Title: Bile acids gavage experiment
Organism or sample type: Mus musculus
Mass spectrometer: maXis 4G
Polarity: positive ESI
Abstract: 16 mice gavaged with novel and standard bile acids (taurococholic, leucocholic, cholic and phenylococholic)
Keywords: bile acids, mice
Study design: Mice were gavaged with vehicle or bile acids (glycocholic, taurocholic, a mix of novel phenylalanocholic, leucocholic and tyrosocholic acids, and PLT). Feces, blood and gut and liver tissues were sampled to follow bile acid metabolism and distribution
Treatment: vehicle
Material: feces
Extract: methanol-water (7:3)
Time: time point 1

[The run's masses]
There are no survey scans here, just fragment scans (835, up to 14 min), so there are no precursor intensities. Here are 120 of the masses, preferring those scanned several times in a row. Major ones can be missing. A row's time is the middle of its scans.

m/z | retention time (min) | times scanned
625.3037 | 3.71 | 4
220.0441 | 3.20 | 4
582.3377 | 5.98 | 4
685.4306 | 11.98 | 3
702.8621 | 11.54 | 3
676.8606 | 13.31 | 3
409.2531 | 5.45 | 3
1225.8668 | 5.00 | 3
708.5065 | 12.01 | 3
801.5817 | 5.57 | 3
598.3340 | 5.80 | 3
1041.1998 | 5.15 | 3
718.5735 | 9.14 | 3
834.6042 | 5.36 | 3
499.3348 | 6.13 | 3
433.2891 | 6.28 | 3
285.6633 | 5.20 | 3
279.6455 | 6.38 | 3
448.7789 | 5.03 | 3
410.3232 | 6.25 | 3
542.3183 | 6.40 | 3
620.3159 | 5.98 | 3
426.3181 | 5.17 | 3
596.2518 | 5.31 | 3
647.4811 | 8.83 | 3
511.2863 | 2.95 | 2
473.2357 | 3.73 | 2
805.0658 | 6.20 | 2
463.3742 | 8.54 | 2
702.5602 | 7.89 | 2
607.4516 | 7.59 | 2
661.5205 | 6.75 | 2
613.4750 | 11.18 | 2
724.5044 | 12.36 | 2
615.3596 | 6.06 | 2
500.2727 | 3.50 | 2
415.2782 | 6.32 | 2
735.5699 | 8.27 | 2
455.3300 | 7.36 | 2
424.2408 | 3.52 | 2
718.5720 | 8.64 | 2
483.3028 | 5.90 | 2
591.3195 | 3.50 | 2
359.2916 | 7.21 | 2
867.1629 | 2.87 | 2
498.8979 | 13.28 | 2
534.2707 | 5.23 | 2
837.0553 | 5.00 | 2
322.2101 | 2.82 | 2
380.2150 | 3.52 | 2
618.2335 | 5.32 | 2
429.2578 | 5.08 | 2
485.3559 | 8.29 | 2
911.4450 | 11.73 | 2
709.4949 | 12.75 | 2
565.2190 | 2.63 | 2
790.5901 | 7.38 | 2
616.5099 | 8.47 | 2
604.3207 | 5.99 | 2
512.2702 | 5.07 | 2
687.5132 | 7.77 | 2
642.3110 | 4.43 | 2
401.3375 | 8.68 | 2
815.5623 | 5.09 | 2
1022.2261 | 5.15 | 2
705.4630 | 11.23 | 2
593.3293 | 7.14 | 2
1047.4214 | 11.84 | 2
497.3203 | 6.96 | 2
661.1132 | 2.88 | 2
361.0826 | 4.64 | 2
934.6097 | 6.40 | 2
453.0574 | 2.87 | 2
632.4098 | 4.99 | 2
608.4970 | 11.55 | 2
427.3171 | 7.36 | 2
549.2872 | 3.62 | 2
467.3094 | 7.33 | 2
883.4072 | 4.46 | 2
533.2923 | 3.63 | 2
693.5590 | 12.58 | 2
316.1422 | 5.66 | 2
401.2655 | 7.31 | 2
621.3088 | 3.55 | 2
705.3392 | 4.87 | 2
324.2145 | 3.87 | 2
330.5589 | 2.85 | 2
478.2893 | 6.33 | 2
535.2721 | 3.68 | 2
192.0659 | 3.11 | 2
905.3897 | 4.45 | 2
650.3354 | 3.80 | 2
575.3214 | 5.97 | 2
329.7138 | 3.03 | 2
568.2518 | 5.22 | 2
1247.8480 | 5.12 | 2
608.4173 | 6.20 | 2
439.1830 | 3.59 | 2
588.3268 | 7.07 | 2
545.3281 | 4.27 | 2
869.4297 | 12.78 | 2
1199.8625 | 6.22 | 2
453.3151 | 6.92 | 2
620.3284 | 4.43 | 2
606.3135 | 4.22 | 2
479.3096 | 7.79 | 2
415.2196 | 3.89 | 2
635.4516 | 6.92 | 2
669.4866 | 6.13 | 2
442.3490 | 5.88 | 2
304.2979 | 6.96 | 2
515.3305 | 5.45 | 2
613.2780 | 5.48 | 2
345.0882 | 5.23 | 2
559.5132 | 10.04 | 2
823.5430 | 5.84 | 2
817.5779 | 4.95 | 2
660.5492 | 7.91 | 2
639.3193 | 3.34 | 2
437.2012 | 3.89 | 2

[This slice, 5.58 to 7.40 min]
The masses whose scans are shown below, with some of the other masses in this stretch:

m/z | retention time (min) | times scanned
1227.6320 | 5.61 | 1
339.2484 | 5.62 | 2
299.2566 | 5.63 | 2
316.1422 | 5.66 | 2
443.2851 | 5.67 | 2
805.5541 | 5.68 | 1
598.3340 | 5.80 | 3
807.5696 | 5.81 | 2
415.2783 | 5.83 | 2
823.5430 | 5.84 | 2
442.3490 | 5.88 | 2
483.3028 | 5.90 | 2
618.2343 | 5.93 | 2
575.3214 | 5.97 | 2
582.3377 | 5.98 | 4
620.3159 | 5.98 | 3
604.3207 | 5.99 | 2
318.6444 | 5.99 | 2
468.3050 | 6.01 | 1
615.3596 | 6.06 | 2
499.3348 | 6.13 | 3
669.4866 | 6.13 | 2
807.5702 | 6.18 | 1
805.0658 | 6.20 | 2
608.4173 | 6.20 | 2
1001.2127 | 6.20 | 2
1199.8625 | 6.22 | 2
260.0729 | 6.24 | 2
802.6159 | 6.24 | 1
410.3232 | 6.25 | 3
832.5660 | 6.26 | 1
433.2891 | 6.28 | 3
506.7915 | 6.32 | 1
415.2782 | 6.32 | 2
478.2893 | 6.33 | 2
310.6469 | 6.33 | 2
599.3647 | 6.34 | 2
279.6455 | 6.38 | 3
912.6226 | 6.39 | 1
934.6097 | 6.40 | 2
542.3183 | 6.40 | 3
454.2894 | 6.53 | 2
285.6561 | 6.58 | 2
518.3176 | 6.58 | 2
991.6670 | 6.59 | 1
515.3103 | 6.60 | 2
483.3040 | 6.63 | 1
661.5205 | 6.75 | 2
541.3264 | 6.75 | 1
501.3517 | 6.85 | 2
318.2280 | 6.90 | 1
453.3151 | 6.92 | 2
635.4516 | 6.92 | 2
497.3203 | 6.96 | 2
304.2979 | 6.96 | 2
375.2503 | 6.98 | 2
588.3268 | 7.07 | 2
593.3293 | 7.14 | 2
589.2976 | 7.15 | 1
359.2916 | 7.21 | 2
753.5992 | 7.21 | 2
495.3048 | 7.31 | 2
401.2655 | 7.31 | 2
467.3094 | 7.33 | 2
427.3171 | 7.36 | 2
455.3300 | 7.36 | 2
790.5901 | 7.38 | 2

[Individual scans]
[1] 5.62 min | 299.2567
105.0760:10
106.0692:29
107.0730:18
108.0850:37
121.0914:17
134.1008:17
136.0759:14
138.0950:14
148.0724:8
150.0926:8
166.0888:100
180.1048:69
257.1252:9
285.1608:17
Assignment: Best ion formula, uncertain: C18H35O3+. This scan alone may not settle the call. Some main peaks are unassigned, so the spectrum may be mixed.

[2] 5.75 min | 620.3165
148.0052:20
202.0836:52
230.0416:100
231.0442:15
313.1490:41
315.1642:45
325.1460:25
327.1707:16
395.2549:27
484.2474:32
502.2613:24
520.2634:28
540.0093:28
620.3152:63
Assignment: Formula candidates: C36H46NO8+ 0.09.

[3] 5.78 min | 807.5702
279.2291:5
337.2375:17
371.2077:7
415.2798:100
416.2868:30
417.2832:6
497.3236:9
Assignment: Composition C48H80NaO8+; not identified further. Estimated probability 1.00.
Annotated peaks: 415.2798 C24H40NaO4+ | 371.2077 C19H31O7+ | 279.2291 C16H32NaO2+

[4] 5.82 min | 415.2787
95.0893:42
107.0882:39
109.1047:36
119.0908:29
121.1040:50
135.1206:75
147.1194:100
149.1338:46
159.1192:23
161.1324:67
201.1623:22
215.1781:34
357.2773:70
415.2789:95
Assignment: Composition C24H40NaO4+; not identified further. This scan alone may not settle the call. Some main peaks are unassigned, so the spectrum may be mixed.

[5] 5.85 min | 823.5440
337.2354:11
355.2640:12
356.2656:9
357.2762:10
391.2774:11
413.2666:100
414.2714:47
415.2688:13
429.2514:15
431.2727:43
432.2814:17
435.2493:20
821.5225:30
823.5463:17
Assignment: Best ion formula, uncertain: C48H80KO8+. Another ion of the same compound would help confirm this. Estimated probability 0.56.
Annotated peaks: 823.5463 C48H80KO8+ precursor | 435.2493 C23H40KO5+ | 429.2514 C22H37O8+ | 391.2774 C26H40K+ | 337.2354 C20H33O4+

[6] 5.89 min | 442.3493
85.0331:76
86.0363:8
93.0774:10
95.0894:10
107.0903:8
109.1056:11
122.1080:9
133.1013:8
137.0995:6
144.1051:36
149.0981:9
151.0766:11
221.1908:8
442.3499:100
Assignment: Composition C25H48NO5+; not identified further. Some main peaks are unassigned, so the spectrum may be mixed.

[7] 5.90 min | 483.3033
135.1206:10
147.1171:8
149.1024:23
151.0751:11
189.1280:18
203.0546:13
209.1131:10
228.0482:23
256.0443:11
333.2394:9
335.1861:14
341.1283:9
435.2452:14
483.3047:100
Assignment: Small ions: 147.1171 C11H15+.

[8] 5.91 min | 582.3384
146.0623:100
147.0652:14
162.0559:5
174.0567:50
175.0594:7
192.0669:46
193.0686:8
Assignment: Composition C34H48NO7+; not identified further. This scan alone may not settle the call. Some main peaks are unassigned, so the spectrum may be mixed.

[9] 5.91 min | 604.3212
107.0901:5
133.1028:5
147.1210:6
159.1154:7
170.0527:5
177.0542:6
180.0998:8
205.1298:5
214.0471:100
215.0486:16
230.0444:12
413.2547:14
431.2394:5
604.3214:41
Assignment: C34H47NNaO7+; most likely C34H47NO7 as [M+Na]+. No structure assigned. Estimated probability 0.82. Class: Steroids and steroid derivatives. Another ion of the same compound would help confirm this.
Annotated peaks: 604.3214 C34H47NNaO7+ precursor | 214.0471 C10H9NNaO3+ | 180.0998 C8H15NNaO2+ | 177.0542 C10H9O3+

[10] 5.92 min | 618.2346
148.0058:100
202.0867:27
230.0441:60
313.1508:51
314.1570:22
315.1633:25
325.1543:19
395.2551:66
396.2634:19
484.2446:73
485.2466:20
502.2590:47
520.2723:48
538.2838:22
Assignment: Best ion formula, uncertain: C26H45NNaO10S2+. Estimated probability 0.79. Class: Steroids and steroid derivatives.
Annotated peaks: 538.2838 C26H45NNaO7S+ (loss of SO3) | 520.2723 C26H43NNaO6S+ (loss of H2O4S) | 148.0058 C4H6NO3S+

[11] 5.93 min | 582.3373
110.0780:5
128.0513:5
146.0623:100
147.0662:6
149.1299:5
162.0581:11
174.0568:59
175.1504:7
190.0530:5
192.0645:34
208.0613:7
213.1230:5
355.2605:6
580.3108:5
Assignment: Elutes with scan 9, and together they fit one molecule, C34H47NO7, as [M+Na]+ there and [M+H]+ here. The ion is then C34H48NO7+.

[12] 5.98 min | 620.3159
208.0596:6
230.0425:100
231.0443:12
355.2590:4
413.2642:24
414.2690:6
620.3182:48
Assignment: Formula candidates: C29H51NO11P+ 0.17.

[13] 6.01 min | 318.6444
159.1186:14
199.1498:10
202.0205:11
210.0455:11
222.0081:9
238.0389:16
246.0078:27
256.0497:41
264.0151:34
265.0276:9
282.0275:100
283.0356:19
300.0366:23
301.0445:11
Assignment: No confident match or formula.

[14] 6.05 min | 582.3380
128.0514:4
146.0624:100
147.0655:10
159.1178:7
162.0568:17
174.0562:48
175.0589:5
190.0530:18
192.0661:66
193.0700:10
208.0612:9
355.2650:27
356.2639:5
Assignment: Comes out with scan 9, and the two masses fit one molecule, C34H47NO7, as [M+Na]+ there and [M+H]+ here. The ion is then C34H48NO7+.

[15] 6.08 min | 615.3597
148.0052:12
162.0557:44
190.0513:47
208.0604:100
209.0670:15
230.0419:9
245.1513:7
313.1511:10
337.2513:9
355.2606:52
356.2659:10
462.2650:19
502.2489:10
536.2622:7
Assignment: Best ion formula, uncertain: C34H51N2O8+. Estimated probability 0.65. Class: Steroids and steroid derivatives.
Annotated peaks: 462.2650 C26H38O7+• | 355.2606 C19H35N2O4+ | 313.1511 C15H23NO6+• | 245.1513 C11H21N2O4+ | 209.0670 C7H13O7+ | 208.0604 C10H10NO4+ | 190.0513 C10H8NO3+ | 162.0557 C9H8NO2+

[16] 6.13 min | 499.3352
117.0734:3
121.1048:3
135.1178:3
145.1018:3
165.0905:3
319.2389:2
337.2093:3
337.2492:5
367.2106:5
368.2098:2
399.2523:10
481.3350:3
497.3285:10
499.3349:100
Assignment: Small ions: 145.1018 C11H13+, 135.1178 C10H15+.

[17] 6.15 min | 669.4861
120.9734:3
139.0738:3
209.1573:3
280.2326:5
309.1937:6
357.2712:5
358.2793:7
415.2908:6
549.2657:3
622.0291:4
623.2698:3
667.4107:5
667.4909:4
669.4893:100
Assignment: Best ion formula, uncertain: C36H70NaO9+. Another ion of the same compound would help confirm this.

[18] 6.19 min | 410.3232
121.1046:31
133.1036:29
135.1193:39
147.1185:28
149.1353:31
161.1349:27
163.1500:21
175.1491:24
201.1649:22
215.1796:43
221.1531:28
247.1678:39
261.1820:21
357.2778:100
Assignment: Composition C24H44NO4+; not identified further. This scan alone may not settle the call. Some main peaks are unassigned, so the spectrum may be mixed.

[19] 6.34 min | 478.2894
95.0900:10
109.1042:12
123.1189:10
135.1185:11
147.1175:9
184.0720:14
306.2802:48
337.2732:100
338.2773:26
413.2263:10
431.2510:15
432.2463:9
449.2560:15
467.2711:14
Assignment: Composition C23H45NO7P+; not identified further. Estimated probability 0.98. Class: Glycerophospholipids.
Annotated peaks: 337.2732 C21H37O3+ (loss of C2H8NO4P) | 306.2802 C20H36NO+ (loss of C3H9O6P) | 147.1175 C11H15+

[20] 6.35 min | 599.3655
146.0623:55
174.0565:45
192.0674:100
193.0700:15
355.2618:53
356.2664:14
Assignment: C34H51N2O7+; most likely C34H47NO7 as [M+NH4]+. No structure assigned. Estimated probability 0.95. Class: Steroids and steroid derivatives.
Chance of each structure for C34H47NO7 [M+NH4]+: CC(CCC(=O)O)C1CCC2C3C(O)CC4CC(OC(=O)CC5C(=O)Nc6ccccc65)CCC4(C)C3CC(O)C12C (in silico) (0.15) | other (0.85)
Annotated peaks: 192.0674 C13H8N2+• | 174.0565 C10H8NO2+

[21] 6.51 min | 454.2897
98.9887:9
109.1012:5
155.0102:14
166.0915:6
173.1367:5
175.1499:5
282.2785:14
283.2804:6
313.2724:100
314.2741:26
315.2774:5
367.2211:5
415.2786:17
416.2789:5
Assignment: lysophosphatidylethanolamine; LPE 16:0; C21H44NO7P; [M+H]+. Branching and the place of the chain on the backbone are not determined.
Annotated peaks: 313.2724 C19H37O3+ (loss of C2H8NO4P) | 282.2785 C18H36NO+ (loss of C3H9O6P) | 155.0102 C3H8O5P+ | 109.1012 C8H13+

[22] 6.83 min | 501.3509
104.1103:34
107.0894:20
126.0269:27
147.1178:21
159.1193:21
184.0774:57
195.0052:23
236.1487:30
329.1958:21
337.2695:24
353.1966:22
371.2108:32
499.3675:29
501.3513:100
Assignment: Small ions: 147.1178 C11H15+.

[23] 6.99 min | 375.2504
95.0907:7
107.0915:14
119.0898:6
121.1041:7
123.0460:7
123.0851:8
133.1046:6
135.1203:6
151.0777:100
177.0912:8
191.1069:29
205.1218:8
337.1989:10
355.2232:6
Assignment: Best ion formula, uncertain: C23H35O4+. This scan alone may not settle the call. Some main peaks are unassigned, so the spectrum may be mixed.

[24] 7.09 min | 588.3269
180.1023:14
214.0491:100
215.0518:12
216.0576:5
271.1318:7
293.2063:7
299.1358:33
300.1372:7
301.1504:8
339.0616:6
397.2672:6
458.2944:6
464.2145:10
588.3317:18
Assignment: C34H47NNaO6+; most likely C34H47NO6 as [M+Na]+. No structure assigned. Another ion of the same compound would help confirm this. Estimated probability 0.84.
Annotated peaks: 588.3317 C34H47NNaO6+ precursor | 464.2145 C26H33NaO6+• | 180.1023 C10H14NO2+

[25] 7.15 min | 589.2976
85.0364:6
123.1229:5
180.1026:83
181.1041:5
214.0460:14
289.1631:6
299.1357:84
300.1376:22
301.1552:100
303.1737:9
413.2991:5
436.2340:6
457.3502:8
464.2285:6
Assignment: C33H41N4O6+; most likely C33H40N4O6 as [M+H]+. No structure assigned. Estimated probability 0.92. Class: Tetrapyrroles and derivatives.
Annotated peaks: 413.2991 C29H37N2+ (loss of C4H4N2O6) | 303.1737 C22H23O+ | 301.1552 C17H21N2O3+ | 299.1357 C12H19N4O5+ | 214.0460 C7H8N3O5+ | 180.1026 C10H14NO2+

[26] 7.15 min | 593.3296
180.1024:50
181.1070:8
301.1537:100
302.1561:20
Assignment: C33H45N4O6+; most likely C33H44N4O6 as [M+H]+. No structure assigned. Estimated probability 0.97. Class: Tetrapyrroles and derivatives.
Chance of each structure for C33H44N4O6 [M+H]+: Urobilinogen, CCC1=C(C)C(Cc2[nH]c(Cc3[nH]c(CC4NC(=O)C(C)=C4CC)c(C)c3CCC(=O)O)c(CCC(=O)O)c2C)NC1=O (0.45) | other (0.55)
Annotated peaks: 301.1537 C17H21N2O3+ | 180.1024 C10H14NO2+

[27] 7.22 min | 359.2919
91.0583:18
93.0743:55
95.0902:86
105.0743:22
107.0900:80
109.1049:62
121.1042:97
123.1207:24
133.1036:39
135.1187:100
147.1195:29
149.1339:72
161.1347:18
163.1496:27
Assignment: Composition C24H39O2+; not identified further. This scan alone may not settle the call. Some main peaks are unassigned, so the spectrum may be mixed.

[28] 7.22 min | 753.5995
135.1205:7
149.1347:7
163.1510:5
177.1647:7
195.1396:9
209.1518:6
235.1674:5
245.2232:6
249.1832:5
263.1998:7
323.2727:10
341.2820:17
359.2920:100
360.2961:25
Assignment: Composition C48H81O6+; not identified further. This scan alone may not settle the call.

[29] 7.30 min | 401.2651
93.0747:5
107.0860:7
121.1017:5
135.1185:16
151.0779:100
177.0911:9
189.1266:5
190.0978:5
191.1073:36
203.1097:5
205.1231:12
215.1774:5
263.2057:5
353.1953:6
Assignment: Composition C25H37O4+; not identified further. This scan alone may not settle the call. Some main peaks are unassigned, so the spectrum may be mixed.

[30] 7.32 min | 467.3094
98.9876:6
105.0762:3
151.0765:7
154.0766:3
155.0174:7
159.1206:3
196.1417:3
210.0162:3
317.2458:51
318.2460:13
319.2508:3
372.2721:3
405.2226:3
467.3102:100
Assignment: Best ion formula, uncertain: C23H48O7P+. This scan alone may not settle the call. Estimated probability 0.72.
Annotated peaks: 467.3102 C23H48O7P+ precursor | 317.2458 C21H33O2+ | 151.0765 C9H11O2+

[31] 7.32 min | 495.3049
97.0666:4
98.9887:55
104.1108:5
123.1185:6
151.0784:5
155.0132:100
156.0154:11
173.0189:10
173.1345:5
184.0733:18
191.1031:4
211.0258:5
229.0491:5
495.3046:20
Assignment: Tentatively the lipid LPG O-18:2 (C24H47O8P, [M+H]+). This scan alone may not settle the call. Estimated probability 0.54.

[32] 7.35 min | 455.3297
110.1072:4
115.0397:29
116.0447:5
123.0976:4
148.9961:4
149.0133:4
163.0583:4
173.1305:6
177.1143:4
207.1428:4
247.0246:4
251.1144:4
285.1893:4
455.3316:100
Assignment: Composition C24H48NaO6+; not identified further. This scan alone may not settle the call.

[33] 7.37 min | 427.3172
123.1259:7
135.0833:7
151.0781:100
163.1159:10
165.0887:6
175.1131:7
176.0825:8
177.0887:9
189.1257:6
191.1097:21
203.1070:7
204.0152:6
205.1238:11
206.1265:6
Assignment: Best ion formula, uncertain: C28H43O3+. This scan alone may not settle the call. Some main peaks are unassigned, so the spectrum may be mixed.

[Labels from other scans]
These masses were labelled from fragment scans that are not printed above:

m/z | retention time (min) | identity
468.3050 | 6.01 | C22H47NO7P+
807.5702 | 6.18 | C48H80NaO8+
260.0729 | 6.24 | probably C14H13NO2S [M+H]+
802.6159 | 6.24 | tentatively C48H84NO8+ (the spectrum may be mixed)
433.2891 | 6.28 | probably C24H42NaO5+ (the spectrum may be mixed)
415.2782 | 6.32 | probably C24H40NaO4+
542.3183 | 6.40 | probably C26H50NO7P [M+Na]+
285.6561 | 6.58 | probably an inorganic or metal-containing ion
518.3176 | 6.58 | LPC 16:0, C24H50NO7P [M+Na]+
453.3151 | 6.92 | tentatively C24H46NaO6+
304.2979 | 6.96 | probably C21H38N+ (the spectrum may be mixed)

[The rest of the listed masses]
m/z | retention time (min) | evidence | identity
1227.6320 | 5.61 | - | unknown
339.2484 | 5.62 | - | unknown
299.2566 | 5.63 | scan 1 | tentatively C18H35O3+ (the spectrum may be mixed)
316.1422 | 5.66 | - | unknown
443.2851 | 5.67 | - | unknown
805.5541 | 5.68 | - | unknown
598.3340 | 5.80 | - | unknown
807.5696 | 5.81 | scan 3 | C48H80NaO8+
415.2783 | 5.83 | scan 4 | probably C24H40NaO4+ (the spectrum may be mixed)
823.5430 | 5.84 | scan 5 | tentatively C48H80KO8+
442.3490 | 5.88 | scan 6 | probably C25H48NO5+ (the spectrum may be mixed)
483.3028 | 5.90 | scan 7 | unknown
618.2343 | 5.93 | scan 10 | tentatively C26H45NNaO10S2+
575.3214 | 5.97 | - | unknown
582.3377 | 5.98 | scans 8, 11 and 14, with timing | probably [M+H]+ of the molecule that gives 604.3207 (C34H47NO7)
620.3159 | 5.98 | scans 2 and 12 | unknown
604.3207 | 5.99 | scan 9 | probably C34H47NO7 [M+Na]+
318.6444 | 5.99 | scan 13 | unknown
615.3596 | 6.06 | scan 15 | tentatively C34H51N2O8+
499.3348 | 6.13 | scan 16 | unknown
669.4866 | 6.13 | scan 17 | tentatively C36H70NaO9+
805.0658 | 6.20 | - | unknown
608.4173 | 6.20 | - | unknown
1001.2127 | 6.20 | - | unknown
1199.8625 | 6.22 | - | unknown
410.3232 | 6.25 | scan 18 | probably C24H44NO4+ (the spectrum may be mixed)
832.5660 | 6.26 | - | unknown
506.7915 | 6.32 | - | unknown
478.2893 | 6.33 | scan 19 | C23H45NO7P+
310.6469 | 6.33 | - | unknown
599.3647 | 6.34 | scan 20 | probably C34H47NO7 [M+NH4]+
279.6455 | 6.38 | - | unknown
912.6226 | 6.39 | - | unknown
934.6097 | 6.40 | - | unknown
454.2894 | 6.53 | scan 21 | LPE 16:0, C21H44NO7P [M+H]+
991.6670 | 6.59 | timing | probably [2M+H]+ of the molecule that gives 518.3176 (LPC 16:0)
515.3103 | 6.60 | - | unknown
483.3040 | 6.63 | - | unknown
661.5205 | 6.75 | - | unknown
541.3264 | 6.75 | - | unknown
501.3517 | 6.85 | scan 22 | unknown
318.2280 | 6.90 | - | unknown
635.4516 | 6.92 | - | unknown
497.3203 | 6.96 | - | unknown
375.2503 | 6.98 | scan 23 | tentatively C23H35O4+ (the spectrum may be mixed)
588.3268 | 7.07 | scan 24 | probably C34H47NO6 [M+Na]+
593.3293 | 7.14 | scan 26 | probably C33H44N4O6 [M+H]+
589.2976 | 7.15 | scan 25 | probably C33H40N4O6 [M+H]+
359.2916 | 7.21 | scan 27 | probably C24H39O2+ (the spectrum may be mixed)
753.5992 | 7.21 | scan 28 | probably C48H81O6+
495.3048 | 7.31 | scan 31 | tentatively LPG O-18:2, C24H47O8P [M+H]+
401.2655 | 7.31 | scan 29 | probably C25H37O4+ (the spectrum may be mixed)
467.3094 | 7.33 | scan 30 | tentatively C23H48O7P+
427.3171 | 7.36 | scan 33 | tentatively C28H43O3+ (the spectrum may be mixed)
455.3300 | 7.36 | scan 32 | probably C24H48NaO6+
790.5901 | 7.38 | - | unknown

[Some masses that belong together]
- At 5.99 min, 2 masses probably come from one molecule, C34H47NO7: 604.3207 [M+Na]+ and 582.3377 [M+H]+.
- At 6.58 min, 2 masses probably come from one molecule, LPC 16:0 (C24H50NO7P): 518.3176 [M+Na]+ and 991.6670 [2M+H]+.